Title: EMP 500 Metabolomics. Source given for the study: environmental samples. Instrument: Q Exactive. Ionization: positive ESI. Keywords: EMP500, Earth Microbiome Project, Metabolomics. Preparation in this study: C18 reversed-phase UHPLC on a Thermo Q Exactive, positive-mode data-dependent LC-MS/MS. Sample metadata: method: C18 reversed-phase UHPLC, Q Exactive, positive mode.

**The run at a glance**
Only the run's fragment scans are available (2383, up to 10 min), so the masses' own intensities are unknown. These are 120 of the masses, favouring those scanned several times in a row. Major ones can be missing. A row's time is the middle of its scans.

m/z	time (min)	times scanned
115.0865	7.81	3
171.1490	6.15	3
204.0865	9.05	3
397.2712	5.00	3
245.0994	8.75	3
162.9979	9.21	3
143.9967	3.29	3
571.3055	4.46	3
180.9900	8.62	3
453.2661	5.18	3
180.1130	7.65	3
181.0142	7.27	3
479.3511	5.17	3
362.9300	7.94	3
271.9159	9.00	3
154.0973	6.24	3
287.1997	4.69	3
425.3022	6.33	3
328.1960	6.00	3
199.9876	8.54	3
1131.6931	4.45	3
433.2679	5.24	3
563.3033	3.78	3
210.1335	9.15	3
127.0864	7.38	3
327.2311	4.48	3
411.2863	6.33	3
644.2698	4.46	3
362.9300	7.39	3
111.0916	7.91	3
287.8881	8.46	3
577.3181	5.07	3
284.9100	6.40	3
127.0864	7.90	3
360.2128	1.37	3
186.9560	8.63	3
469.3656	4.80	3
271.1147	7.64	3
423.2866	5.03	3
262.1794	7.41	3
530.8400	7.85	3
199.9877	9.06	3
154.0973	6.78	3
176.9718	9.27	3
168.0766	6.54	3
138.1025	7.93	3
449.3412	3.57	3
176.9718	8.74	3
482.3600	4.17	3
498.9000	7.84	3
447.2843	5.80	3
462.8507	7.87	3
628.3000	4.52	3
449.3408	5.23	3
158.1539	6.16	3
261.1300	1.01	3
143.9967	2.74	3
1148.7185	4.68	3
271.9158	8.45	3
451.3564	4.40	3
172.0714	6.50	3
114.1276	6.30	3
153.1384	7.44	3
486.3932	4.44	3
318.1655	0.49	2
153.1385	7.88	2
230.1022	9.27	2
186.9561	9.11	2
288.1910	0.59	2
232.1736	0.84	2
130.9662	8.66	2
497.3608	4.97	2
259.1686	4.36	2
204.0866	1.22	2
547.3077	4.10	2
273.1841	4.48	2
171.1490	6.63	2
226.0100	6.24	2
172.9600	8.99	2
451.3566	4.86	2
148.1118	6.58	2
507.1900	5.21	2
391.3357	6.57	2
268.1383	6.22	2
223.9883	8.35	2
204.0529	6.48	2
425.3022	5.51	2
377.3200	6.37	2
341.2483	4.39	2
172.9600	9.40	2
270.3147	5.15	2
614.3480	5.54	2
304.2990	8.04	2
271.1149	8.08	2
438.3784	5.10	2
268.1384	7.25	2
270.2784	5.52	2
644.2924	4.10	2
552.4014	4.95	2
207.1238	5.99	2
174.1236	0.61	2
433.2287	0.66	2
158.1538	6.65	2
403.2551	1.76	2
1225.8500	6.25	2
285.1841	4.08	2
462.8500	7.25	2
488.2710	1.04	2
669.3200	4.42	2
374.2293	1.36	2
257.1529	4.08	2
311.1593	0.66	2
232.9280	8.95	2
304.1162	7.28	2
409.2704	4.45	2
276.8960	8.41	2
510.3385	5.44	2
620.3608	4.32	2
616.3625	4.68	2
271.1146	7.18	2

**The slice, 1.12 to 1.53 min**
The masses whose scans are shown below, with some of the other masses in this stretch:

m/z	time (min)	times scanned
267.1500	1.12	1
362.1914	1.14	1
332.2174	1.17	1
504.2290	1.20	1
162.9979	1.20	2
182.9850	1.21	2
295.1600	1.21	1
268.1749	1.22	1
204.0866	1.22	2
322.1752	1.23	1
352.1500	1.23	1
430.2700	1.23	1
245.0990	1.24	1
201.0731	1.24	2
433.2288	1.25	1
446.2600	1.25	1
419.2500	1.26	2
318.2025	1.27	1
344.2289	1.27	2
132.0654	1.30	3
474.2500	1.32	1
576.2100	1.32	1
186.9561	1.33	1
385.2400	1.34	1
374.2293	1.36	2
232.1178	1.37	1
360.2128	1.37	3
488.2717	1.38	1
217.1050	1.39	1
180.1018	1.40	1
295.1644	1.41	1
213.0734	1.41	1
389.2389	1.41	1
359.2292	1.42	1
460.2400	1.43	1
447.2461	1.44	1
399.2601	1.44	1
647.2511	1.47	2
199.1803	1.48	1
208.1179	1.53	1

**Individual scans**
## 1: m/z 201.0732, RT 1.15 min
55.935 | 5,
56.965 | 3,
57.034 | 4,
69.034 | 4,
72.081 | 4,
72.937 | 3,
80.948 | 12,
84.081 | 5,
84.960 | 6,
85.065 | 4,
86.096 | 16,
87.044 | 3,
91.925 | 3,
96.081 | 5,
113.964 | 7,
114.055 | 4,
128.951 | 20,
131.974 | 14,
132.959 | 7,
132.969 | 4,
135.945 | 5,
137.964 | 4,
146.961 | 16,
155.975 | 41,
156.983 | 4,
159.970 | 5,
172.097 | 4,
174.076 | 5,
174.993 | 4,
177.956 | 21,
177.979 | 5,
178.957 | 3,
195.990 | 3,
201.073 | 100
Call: Reads as inorganic or metal-containing ion. Confidence 0.80.

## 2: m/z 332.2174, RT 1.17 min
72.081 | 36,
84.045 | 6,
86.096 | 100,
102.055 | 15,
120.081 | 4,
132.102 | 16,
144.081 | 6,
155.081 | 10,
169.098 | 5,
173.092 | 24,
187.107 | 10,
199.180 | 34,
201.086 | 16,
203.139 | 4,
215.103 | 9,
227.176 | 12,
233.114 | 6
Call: C15H30N3O5+; most likely C15H29N3O5 as [M+H]+. No structure assigned. Confidence 0.95. Class: Polypeptides.
Chance of each structure for C15H29N3O5 [M+H]+: Ile-Ile-Ser, CCC(C)C(N)C(=O)NC(C(=O)NC(CO)C(=O)O)C(C)CC (0.09); Ile-Leu-Ser, CCC(C)C(N)C(=O)NC(CC(C)C)C(=O)NC(CO)C(=O)O (0.08); Leu-Ile-Ser, CCC(C)C(NC(=O)C(N)CC(C)C)C(=O)NC(CO)C(=O)O (0.07); Leu-Leu-Ser, CC(C)CC(N)C(=O)NC(CC(C)C)C(=O)NC(CO)C(=O)O (0.05); not listed (0.71)
Peaks: 72.081 C4H10N+; 84.045 C4H6NO+; 86.096 C5H12N+; 102.055 C4H8NO2+; 120.081 C8H10N+; 132.102 C6H14NO2+; 144.081 C10H10N+; 155.081 C7H11N2O2+; 169.098 C8H13N2O2+; 173.092 C7H13N2O3+; 187.107 C8H15N2O3+; 199.180 C11H23N2O+; 201.086 C8H13N2O4+; 215.103 C9H15N2O4+; 227.176 C12H23N2O2+; 233.114 C9H17N2O5+ (C6H13N lost)

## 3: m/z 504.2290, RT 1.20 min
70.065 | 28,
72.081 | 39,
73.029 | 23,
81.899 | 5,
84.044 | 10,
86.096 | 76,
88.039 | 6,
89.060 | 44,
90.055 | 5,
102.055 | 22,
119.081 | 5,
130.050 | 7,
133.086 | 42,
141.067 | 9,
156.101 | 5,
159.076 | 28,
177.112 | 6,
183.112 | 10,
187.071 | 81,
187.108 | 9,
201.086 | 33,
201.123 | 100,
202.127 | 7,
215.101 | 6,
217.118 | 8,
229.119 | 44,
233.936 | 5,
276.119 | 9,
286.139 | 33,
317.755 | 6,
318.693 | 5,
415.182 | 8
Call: Best ion formula, uncertain: C20H34N5O10+. Confidence 0.59.
Peaks: 70.065 C4H8N+; 72.081 C4H10N+; 73.029 C3H5O2+; 84.044 C4H6NO+; 86.096 C5H12N+; 88.039 C3H6NO2+; 89.060 C4H9O2+; 90.055 C3H8NO2+; 102.055 C4H8NO2+; 119.081 C4H11N2O2+; 130.050 C5H8NO3+; 133.086 C6H13O3+; 141.067 C6H9N2O2+; 159.076 C6H11N2O3+; 177.112 C8H17O4+; 183.112 C9H15N2O2+; 187.071 C7H11N2O4+; 187.108 C8H15N2O3+; 201.086 C8H13N2O4+; 201.123 C9H17N2O3+; 217.118 C9H17N2O4+; 229.119 C10H17N2O4+; 276.119 C10H18N3O6+; 286.139 C12H20N3O5+; 415.182 C17H27N4O8+ (C3H7NO2 lost)

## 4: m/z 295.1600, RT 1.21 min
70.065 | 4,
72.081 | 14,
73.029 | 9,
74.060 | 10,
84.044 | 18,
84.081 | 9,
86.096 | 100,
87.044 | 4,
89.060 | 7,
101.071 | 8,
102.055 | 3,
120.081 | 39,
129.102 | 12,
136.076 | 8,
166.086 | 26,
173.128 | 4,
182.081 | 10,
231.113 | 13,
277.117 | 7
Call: Small ions: 136.076 C8H10NO+, 129.102 C6H13N2O+, 120.081 C8H10N+, 101.071 C4H9N2O+, 89.060 C4H9O2+, 86.096 C5H12N+, 84.081 C5H10N+, 84.044 C4H6NO+, 74.060 C3H8NO+, 73.029 C3H5O2+, 72.081 C4H10N+. Possible markers: 120.081 (phenylalanine immonium), 86.096 (leucine or isoleucine immonium), 84.044 (glutamate or glutamine fragment). Tentative formulas, best first: C10H23N4O6+ 0.09.

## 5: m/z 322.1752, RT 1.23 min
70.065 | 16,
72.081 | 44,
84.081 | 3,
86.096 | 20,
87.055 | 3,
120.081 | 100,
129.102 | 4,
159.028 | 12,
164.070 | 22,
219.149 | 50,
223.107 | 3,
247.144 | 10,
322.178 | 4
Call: [M+H]+ of C16H23N3O4; probably Val-Phe-Gly, CC(C)C(N)C(=O)NC(Cc1ccccc1)C(=O)NCC(=O)O or a near isomer. Confidence 0.71.
Peaks: 70.065 C4H8N+; 72.081 C4H10N+; 86.096 C5H12N+; 120.081 C8H10N+; 129.102 C6H13N2O+; 159.028 C4H5N3O4+•; 164.070 C9H10NO2+; 219.149 C13H19N2O+; 247.144 C14H19N2O2+ (C2H5NO2 lost); 322.178 C16H24N3O4+ precursor

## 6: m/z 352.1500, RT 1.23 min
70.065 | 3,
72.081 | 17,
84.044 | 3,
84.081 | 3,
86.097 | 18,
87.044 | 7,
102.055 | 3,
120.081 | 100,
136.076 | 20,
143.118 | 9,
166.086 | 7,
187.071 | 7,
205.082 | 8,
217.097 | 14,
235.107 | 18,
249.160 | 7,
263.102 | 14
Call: [M+H]+ of C16H21N3O6; a weak lead is Asp-Ala-Phe, CC(NC(=O)C(N)CC(=O)O)C(=O)NC(Cc1ccccc1)C(=O)O or something close to it. A better scan would help confirm this. Confidence 0.61.
Peaks: 72.081 C4H10N+; 86.097 C5H12N+; 87.044 C4H7O2+; 120.081 C8H10N+; 136.076 C8H10NO+; 143.118 C7H15N2O+; 166.086 C9H12NO2+; 187.071 C7H11N2O4+; 205.082 C7H13N2O5+; 217.097 C12H13N2O2+; 235.107 C12H15N2O3+; 249.160 C14H21N2O2+; 263.102 C13H15N2O4+ (C3H7NO2 lost)

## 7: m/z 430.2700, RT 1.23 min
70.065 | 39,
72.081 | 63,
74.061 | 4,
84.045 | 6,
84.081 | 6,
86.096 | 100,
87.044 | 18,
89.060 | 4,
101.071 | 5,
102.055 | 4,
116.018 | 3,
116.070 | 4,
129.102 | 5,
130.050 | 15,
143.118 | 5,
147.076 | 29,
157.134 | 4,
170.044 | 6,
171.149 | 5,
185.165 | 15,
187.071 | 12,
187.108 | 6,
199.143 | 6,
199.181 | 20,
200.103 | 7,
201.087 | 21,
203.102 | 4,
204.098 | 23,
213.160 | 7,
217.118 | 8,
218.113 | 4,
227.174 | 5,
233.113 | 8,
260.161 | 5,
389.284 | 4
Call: Small ions: 147.076 C5H11N2O3+, 130.050 C5H8NO3+, 129.102 C6H13N2O+, 87.044 C4H7O2+, 86.096 C5H12N+, 84.081 C5H10N+, 84.045 C4H6NO+, 72.081 C4H10N+, 70.065 C4H8N+. Possible markers: 86.096 (leucine or isoleucine immonium), 70.065 (proline immonium). Tentative formulas, best first: C24H36N3O4+ 0.35.

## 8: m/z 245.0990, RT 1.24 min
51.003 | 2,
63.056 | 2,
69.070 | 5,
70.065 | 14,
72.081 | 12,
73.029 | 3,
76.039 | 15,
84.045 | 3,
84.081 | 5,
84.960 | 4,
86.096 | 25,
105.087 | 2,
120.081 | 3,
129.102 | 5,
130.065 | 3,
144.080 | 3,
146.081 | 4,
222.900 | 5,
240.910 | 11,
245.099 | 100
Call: Small ions: 129.102 C6H13N2O+, 120.081 C8H10N+, 86.096 C5H12N+, 84.081 C5H10N+, 76.039 C2H6NO2+, 73.029 C3H5O2+, 69.070 C5H9+. Possible markers: 86.096 (leucine or isoleucine immonium), 84.081 (lysine or pipecolate immonium). Tentative formulas, best first: C7H13N6O4+ 0.31.

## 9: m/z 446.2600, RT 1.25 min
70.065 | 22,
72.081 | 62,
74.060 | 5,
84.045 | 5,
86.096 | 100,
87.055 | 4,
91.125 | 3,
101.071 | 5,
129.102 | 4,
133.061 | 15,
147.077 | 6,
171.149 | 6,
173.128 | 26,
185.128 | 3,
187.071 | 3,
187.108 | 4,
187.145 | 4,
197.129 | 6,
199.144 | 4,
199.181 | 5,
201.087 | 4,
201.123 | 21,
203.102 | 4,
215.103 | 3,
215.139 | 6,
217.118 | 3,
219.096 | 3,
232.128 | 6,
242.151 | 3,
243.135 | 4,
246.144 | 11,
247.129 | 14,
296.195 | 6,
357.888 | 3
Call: C19H36N5O7+; most likely C19H35N5O7 as [M+H]+. No structure assigned. Confidence 0.87.
Peaks: 70.065 C4H8N+; 72.081 C4H10N+; 74.060 C3H8NO+; 84.045 C4H6NO+; 86.096 C5H12N+; 87.055 C3H7N2O+; 101.071 C4H9N2O+; 133.061 C4H9N2O3+; 147.077 C5H11N2O3+; 171.149 C9H19N2O+; 173.128 C8H17N2O2+; 187.108 C8H15N2O3+; 187.145 C9H19N2O2+; 197.129 C10H17N2O2+; 199.181 C11H23N2O+; 201.087 C8H13N2O4+; 201.123 C9H17N2O3+; 215.139 C10H19N2O3+; 232.128 C9H18N3O4+; 246.144 C10H20N3O4+; 247.129 C10H19N2O5+; 296.195 C15H26N3O3+

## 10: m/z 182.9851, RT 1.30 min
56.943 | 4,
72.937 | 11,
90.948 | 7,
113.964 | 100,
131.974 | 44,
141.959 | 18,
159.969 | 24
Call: Reads as inorganic or metal-containing ion. Confidence 0.80.

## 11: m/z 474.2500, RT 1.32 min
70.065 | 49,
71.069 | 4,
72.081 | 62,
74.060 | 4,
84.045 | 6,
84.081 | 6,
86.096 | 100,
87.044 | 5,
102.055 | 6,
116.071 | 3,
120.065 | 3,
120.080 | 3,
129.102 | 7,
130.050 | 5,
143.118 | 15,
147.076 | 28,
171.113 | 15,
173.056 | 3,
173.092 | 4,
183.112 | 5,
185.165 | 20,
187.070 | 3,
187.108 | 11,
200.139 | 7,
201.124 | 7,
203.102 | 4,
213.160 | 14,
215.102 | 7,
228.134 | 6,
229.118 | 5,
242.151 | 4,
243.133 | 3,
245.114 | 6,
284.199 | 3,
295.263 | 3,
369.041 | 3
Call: Small ions: 147.076 C5H11N2O3+, 143.118 C7H15N2O+, 129.102 C6H13N2O+, 102.055 C4H8NO2+, 87.044 C4H7O2+, 86.096 C5H12N+, 84.081 C5H10N+, 84.045 C4H6NO+, 72.081 C4H10N+, 70.065 C4H8N+. Possible markers: 86.096 (leucine or isoleucine immonium), 70.065 (proline immonium).

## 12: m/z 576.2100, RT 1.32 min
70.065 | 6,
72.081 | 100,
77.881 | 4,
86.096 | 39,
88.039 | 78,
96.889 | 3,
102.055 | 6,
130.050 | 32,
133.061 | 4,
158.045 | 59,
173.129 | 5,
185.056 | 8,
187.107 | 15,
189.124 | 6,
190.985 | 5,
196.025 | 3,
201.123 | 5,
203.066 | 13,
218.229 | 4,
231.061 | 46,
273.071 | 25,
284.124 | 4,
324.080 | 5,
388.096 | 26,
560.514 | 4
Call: Small ions: 130.050 C5H8NO3+, 102.055 C4H8NO2+, 88.039 C3H6NO2+, 86.096 C5H12N+, 72.081 C4H10N+, 70.065 C4H8N+. Possible markers: 86.096 (leucine or isoleucine immonium).

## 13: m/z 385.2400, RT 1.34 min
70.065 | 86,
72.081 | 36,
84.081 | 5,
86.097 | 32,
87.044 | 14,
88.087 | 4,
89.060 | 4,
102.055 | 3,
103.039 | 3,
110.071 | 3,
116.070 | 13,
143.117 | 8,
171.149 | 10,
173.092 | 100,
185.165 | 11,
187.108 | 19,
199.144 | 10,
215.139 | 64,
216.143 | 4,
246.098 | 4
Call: Small ions: 173.092 C7H13N2O3+, 116.070 C5H10NO2+, 87.044 C4H7O2+, 86.097 C5H12N+, 72.081 C4H10N+, 70.065 C4H8N+. Possible markers: 86.097 (leucine or isoleucine immonium), 70.065 (proline immonium).

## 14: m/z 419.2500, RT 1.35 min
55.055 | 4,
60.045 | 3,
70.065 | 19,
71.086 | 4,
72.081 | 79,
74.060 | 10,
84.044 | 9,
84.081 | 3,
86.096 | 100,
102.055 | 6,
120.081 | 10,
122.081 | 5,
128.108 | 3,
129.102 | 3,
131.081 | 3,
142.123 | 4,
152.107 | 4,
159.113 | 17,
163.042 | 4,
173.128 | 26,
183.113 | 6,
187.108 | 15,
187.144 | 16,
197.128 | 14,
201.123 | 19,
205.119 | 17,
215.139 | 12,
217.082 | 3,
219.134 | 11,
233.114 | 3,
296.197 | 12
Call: Best ion formula, uncertain: C18H35N4O7+. Confidence 0.69.
Peaks: 70.065 C4H8N+; 72.081 C4H10N+; 74.060 C3H8NO+; 84.044 C4H6NO+; 86.096 C5H12N+; 102.055 C4H8NO2+; 120.081 C8H10N+; 122.081 C4H12NO3+; 142.123 C8H16NO+; 159.113 C7H15N2O2+; 173.128 C8H17N2O2+; 183.113 C9H15N2O2+; 187.108 C8H15N2O3+; 187.144 C9H19N2O2+; 197.128 C10H17N2O2+; 201.123 C9H17N2O3+; 205.119 C8H17N2O4+; 215.139 C10H19N2O3+; 219.134 C9H19N2O4+; 296.197 C15H26N3O3+

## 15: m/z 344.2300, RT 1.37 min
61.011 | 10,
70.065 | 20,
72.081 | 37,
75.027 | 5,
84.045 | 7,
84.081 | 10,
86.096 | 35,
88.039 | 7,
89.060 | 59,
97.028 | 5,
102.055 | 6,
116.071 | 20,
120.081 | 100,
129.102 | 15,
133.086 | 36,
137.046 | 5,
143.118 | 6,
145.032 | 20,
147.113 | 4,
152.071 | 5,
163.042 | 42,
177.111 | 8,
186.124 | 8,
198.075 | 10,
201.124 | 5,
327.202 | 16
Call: Best ion formula, uncertain: C14H34NO8+. Confidence 0.57.
Peaks: 89.060 C4H9O2+; 97.028 C5H5O2+; 133.086 C6H13O3+; 152.071 C8H10NO2+; 177.111 C8H17O4+; 327.202 C14H31O8+ (NH3 lost)

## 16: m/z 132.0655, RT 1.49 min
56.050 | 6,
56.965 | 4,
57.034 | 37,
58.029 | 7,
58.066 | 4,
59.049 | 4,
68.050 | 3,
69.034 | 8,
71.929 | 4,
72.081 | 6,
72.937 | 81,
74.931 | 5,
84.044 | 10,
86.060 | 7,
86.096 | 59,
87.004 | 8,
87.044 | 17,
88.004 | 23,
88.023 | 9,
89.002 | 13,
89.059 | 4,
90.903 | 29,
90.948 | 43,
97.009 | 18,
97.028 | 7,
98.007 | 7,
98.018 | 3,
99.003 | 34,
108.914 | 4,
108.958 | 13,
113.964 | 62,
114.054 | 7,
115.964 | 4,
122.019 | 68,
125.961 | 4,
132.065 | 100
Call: Best ion formula, uncertain: C5H10NO3+. Much of the strong signal is not assigned to this ion.

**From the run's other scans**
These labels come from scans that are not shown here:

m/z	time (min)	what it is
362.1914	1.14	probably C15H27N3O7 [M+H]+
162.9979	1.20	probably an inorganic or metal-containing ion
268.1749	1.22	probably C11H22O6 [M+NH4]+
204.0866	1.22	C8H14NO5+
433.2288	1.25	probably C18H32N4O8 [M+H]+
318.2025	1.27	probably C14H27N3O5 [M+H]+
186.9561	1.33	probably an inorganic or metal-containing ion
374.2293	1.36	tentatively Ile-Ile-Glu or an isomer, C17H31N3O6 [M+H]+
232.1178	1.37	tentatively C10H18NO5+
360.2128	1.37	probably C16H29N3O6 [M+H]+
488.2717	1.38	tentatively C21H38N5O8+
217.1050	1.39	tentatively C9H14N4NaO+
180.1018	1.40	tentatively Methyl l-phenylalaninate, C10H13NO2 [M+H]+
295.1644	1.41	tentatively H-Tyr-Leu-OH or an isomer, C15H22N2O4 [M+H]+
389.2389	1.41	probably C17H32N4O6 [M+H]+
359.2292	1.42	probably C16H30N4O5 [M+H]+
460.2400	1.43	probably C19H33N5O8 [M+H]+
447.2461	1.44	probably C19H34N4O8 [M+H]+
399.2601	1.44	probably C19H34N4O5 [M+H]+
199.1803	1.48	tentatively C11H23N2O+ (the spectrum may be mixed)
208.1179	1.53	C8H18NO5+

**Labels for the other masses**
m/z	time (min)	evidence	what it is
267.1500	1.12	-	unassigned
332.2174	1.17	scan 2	probably C15H29N3O5 [M+H]+
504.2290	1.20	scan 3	tentatively C20H34N5O10+
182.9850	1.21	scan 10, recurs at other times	probably an inorganic or metal-containing ion (perhaps background, or a peak's tail)
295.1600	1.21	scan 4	unassigned
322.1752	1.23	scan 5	likely Val-Phe-Gly or an isomer, C16H23N3O4 [M+H]+
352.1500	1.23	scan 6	tentatively Asp-Ala-Phe or an isomer, C16H21N3O6 [M+H]+
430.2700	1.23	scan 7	unassigned
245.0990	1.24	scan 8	unassigned
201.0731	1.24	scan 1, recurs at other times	probably an inorganic or metal-containing ion (perhaps background, or a peak's tail)
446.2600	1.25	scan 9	probably C19H35N5O7 [M+H]+
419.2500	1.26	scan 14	tentatively C18H35N4O7+
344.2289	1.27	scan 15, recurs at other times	tentatively C14H34NO8+ (perhaps background, or a peak's tail)
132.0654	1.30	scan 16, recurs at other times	tentatively C5H10NO3+ (the spectrum may be mixed) (perhaps background, or a peak's tail)
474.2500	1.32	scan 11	unassigned
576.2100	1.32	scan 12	unassigned
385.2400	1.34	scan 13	unassigned
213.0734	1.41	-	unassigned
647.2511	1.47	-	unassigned